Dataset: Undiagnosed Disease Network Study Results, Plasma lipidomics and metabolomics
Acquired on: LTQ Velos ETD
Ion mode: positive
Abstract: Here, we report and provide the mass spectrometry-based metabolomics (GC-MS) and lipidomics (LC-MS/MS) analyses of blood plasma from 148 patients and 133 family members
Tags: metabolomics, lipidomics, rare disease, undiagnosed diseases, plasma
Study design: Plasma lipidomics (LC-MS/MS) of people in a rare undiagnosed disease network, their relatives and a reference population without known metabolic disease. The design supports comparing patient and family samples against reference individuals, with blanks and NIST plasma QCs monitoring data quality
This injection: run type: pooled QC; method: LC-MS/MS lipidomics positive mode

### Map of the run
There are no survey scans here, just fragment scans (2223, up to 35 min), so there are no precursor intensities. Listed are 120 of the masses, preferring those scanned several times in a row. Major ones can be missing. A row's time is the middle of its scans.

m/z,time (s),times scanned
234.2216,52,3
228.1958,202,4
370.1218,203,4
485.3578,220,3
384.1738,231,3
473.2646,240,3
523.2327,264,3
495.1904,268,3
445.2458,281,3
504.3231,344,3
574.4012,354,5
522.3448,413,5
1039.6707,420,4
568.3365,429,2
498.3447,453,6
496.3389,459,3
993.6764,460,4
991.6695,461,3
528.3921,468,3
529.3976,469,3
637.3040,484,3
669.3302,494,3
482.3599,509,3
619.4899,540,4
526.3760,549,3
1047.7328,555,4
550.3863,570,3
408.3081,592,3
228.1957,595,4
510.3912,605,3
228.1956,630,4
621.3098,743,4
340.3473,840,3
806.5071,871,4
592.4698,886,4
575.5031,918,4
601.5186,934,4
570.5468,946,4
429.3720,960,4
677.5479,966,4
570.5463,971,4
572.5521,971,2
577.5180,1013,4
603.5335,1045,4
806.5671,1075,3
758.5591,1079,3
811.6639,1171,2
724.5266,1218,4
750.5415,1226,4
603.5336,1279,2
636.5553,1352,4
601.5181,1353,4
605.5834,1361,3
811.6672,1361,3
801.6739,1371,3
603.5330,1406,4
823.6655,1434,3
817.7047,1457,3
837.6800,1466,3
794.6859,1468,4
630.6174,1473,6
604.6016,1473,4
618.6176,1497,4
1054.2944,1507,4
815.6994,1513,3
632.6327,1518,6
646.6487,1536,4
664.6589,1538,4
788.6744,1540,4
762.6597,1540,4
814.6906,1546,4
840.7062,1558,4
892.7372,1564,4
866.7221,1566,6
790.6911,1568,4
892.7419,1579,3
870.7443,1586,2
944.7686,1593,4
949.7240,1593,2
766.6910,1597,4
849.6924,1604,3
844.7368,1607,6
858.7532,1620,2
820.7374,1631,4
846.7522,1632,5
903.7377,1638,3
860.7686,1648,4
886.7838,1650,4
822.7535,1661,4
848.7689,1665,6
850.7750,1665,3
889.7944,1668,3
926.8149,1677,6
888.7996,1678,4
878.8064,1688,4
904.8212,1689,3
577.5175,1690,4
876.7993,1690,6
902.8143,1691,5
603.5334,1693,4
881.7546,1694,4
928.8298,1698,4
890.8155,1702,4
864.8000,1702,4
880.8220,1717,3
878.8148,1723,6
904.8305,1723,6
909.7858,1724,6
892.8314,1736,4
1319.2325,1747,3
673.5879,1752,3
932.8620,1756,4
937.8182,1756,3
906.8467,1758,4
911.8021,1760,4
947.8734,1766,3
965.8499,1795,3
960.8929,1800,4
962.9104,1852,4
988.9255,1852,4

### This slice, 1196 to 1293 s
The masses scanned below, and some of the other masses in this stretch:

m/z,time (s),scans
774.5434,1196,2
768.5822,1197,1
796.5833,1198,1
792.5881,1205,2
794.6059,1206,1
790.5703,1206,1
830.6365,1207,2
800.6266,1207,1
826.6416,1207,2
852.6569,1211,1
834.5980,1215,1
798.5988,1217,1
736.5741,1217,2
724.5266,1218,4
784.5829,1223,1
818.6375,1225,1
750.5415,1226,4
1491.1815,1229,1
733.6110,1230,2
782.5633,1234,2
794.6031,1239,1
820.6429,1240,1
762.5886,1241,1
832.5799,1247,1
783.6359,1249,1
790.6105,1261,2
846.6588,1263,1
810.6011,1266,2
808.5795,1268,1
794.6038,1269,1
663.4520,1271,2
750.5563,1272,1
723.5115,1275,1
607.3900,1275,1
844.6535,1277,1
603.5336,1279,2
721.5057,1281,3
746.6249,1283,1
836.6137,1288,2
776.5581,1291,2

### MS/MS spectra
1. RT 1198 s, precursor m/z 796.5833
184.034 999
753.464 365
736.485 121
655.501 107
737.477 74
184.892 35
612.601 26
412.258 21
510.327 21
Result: Ion formula C45H83NO8P+; adduct and structure open. This scan alone may not settle the call.

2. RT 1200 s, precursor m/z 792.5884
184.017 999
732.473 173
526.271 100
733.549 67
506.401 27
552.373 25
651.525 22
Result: Ion formula probably C46H83NO7P+.

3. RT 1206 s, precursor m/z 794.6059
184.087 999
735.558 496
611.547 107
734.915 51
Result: Ion formula probably C46H85NO7P+. This scan alone may not settle the call.

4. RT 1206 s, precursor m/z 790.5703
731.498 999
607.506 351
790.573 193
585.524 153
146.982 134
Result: Ion C44H82NNaO7P+, likely [M+Na]+ of C44H82NO7P; structure open. Estimated probability 0.77. Likely class: Glycerophospholipids.
Fragment ions: m/z 146.982 C2H5NaO4P+; m/z 585.524 C39H69O3+; m/z 731.498 C41H73NaO7P+; m/z 790.573 C44H82NNaO7P+ (precursor)

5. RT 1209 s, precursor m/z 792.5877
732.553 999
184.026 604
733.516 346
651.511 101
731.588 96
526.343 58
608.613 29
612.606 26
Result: Ion formula probably C46H83NO7P+. This scan alone may not settle the call. Much of the strong signal is not assigned to this ion.

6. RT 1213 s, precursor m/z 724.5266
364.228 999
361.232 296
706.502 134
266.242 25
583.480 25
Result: Ion formula probably C41H75NO7P+. This scan alone may not settle the call.

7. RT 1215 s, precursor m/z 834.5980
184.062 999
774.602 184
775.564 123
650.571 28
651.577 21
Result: Ion formula probably C48H85NO8P+. This scan alone may not settle the call.

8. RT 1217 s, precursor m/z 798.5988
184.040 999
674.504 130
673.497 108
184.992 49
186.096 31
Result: Ion C45H85NO8P+, likely [M+H]+ of C45H84NO8P; structure open. Estimated probability 0.81. Likely class: Glycerophospholipids. This scan alone may not settle the call.
Fragment ions: m/z 184.040 C11H6NO2+

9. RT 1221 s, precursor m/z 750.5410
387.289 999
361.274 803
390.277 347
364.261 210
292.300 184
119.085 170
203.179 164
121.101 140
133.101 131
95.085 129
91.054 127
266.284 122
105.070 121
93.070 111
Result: Ion formula C43H77NO7P+; adduct and structure open. Estimated probability 1.00. Likely class: Glycerophospholipids.
Fragment ions: m/z 91.054 C7H7+; m/z 93.070 C7H9+; m/z 95.085 C7H11+; m/z 105.070 C8H9+; m/z 119.085 C9H11+; m/z 121.101 C9H13+; m/z 133.101 C10H13+; m/z 203.179 C15H23+; m/z 266.284 C18H36N+; m/z 292.300 C20H38N+; m/z 361.274 C23H37O3+; m/z 364.261 C18H39NO4P+; m/z 387.289 C25H39O3+; m/z 390.277 C20H41NO4P+

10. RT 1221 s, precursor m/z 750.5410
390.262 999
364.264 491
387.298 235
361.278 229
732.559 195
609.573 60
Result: Ion formula C43H77NO7P+; adduct and structure open.

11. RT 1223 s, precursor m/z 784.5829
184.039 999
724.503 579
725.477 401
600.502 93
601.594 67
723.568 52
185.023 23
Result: Tentatively the lipid PC 36:3 (C44H82NO8P, [M+H]+). Estimated probability 0.65.
Fragment ions: m/z 184.039 C11H6NO2+; m/z 723.568 C43H80O6P+; m/z 724.503 C41H73O8P+•

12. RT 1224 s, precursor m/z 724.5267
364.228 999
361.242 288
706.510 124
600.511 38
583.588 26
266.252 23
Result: Ion C41H75NO7P+, likely [M+H]+ of C41H74NO7P; structure open. Estimated probability 0.84. Likely class: Glycerophospholipids. This scan alone may not settle the call.
Fragment ions: m/z 364.228 C24H30NO2+

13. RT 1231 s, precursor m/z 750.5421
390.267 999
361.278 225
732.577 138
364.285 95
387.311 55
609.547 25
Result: Likely the lipid PE 38:4 (C43H78NO8P, [M+H-H2O]+). Estimated probability 0.72.
Fragment ions: m/z 361.278 C26H35N+•; m/z 364.285 C22H38NO3+

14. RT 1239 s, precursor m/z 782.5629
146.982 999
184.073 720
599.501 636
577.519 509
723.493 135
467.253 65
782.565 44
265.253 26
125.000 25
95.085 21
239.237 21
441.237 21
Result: Lipid PC 34:1 (C42H82NO8P, [M+Na]+); chains and positions are not fixed. Estimated probability 0.97.
Fragment ions: m/z 146.982 C2H5NaO4P+; m/z 467.253 C23H41NaO6P+; m/z 577.519 C37H69O4+; m/z 599.501 C37H68NaO4+; m/z 723.493 C39H73NaO8P+; m/z 782.565 C42H82NNaO8P+ (precursor)

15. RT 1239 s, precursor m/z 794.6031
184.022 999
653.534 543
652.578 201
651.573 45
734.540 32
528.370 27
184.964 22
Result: Ion formula probably C46H85NO7P+. This scan alone may not settle the call. Much of the strong signal is not assigned to this ion.

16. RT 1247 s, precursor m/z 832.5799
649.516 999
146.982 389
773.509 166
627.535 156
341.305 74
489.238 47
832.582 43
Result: Tentatively the lipid PC 38:4 (C46H84NO8P, [M+Na]+). Estimated probability 0.50.
Fragment ions: m/z 146.982 C2H5NaO4P+; m/z 341.305 C21H41O3+; m/z 489.238 C25H39NaO6P+; m/z 627.535 C41H71O4+; m/z 773.509 C43H75NaO8P+; m/z 832.582 C46H84NNaO8P+ (precursor)

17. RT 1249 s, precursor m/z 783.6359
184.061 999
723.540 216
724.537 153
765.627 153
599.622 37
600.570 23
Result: Ion formula probably C45H88N2O6P+. This scan alone may not settle the call.

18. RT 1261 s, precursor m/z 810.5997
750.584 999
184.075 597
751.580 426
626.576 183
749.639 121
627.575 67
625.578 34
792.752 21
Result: Ion formula C46H85NO8P+; adduct and structure open.

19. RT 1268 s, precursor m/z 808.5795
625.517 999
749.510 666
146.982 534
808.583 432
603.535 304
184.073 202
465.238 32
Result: Ion formula probably C44H84NNaO8P+. Estimated probability 0.64. Likely class: Glycerophospholipids.
Fragment ions: m/z 146.982 C2H5NaO4P+; m/z 603.535 C39H71O4+; m/z 749.510 C41H75NaO8P+; m/z 808.583 C44H84NNaO8P+ (precursor)

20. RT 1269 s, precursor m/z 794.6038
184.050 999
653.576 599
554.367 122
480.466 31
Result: Ion formula probably C46H85NO7P+. Estimated probability 0.68. Likely class: Glycerophospholipids.

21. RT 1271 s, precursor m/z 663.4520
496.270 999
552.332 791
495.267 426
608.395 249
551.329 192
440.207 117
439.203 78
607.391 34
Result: [M+H]+ of C42H63O4P, probably Tris(2,4-di-tert-butylphenyl)phosphate, CC(C)(C)c1ccc(OP(=O)(Oc2ccc(C(C)(C)C)cc2C(C)(C)C)Oc2ccc(C(C)(C)C)cc2C(C)(C)C)c(C(C)(C)C)c1.

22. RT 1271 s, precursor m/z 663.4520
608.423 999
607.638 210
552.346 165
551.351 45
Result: Ion formula C42H64O4P+; adduct and structure open. This scan alone may not settle the call.

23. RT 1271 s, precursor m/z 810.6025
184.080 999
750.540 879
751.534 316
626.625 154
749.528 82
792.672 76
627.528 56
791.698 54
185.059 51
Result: Ion formula probably C46H85NO8P+. This scan alone may not settle the call.

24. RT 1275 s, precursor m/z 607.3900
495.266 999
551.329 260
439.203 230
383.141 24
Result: Ion C38H56O4P+, likely [M+H]+ of C38H55O4P; structure open. Estimated probability 0.88. Likely class: Organic phosphoric acids and derivatives.
Fragment ions: m/z 439.203 C26H32O4P+; m/z 495.266 C30H40O4P+; m/z 551.329 C34H48O4P+
Structure candidates for C38H55O4P [M+H]+, most likely first: 0.16 CC(C)(C)c1ccc(OP(=O)(Oc2ccc(C(C)(C)C)cc2C(C)(C)C)Oc2ccc(C(C)(C)C)cc2C(C)(C)C)cc1 (in silico); 0.04 (2-tert-butylphenyl) bis(2,4-ditert-butylphenyl) phosphate, CC(C)(C)c1ccc(OP(=O)(Oc2ccccc2C(C)(C)C)Oc2ccc(C(C)(C)C)cc2C(C)(C)C)c(C(C)(C)C)c1; 0.80 none of these

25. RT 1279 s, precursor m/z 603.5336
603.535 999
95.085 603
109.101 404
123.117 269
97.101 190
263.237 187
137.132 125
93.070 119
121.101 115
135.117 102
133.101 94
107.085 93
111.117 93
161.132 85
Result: Ion C39H71O4+, likely [M+H-H2O]+ of C39H72O5; structure open. Estimated probability 0.92. Likely class: Glycerolipids.
Fragment ions: m/z 93.070 C7H9+; m/z 95.085 C7H11+; m/z 97.101 C7H13+; m/z 107.085 C8H11+; m/z 109.101 C8H13+; m/z 111.117 C8H15+; m/z 121.101 C9H13+; m/z 123.117 C9H15+; m/z 133.101 C10H13+; m/z 135.117 C10H15+; m/z 137.132 C10H17+; m/z 161.132 C12H17+; m/z 263.237 C18H31O+; m/z 603.535 C39H71O4+ (precursor)

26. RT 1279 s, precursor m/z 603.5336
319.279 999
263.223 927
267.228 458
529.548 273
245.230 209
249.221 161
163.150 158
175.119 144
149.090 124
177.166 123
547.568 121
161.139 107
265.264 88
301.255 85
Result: Ion formula probably C39H71O4+.

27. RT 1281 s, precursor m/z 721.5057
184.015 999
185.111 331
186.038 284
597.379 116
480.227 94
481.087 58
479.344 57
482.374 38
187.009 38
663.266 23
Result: Ion formula probably C38H73O12+. This scan alone may not settle the call. Estimated probability 0.59.

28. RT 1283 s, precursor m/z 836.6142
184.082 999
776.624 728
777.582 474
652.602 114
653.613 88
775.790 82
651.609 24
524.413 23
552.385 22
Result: Ion formula probably C48H87NO8P+. This scan alone may not settle the call.

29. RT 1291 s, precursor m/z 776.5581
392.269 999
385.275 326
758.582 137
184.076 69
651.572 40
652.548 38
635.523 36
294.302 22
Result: Ion formula C45H79NO7P+; adduct and structure open. Estimated probability 0.93. Likely class: Glycerophospholipids.
Fragment ions: m/z 184.076 C12H10NO+; m/z 385.275 C28H35N+•

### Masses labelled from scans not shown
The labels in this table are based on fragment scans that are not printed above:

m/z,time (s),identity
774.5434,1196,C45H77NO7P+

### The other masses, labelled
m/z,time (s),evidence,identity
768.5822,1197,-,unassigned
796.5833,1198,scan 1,probably C45H83NO8P+
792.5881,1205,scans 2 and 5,tentatively C46H83NO7P+
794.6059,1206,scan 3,tentatively C46H85NO7P+
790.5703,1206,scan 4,probably C44H82NO7P [M+Na]+
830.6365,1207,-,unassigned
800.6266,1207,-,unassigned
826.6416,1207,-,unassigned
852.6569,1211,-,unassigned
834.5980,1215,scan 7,tentatively C48H85NO8P+
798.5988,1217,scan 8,probably C45H84NO8P [M+H]+
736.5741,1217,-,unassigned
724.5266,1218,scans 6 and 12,probably C41H74NO7P [M+H]+
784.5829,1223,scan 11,"tentatively PC 36:3, C44H82NO8P [M+H]+"
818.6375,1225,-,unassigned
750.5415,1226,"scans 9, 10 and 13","likely PE 38:4, C43H78NO8P [M+H-H2O]+"
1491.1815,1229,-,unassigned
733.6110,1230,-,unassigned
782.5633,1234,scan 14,"PC 34:1, C42H82NO8P [M+Na]+"
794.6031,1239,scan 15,tentatively C46H85NO7P+ (the spectrum may be mixed)
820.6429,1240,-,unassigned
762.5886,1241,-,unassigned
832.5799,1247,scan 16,"tentatively PC 38:4, C46H84NO8P [M+Na]+"
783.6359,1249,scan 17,tentatively C45H88N2O6P+
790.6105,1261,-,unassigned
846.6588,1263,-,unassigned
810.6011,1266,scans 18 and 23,probably C46H85NO8P+
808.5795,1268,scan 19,tentatively C44H84NNaO8P+
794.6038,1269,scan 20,tentatively C46H85NO7P+
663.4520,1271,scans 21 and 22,"likely Tris(2,4-di-tert-butylphenyl)phosphate, C42H63O4P [M+H]+, usually a lab contaminant"
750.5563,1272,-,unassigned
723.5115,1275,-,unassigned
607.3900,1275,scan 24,probably C38H55O4P [M+H]+
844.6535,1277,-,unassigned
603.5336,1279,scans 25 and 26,probably C39H72O5 [M+H-H2O]+
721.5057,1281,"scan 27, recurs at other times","tentatively C38H73O12+ (perhaps background, or a peak's tail)"
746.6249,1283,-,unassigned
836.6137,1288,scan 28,tentatively C48H87NO8P+
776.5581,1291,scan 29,C45H79NO7P+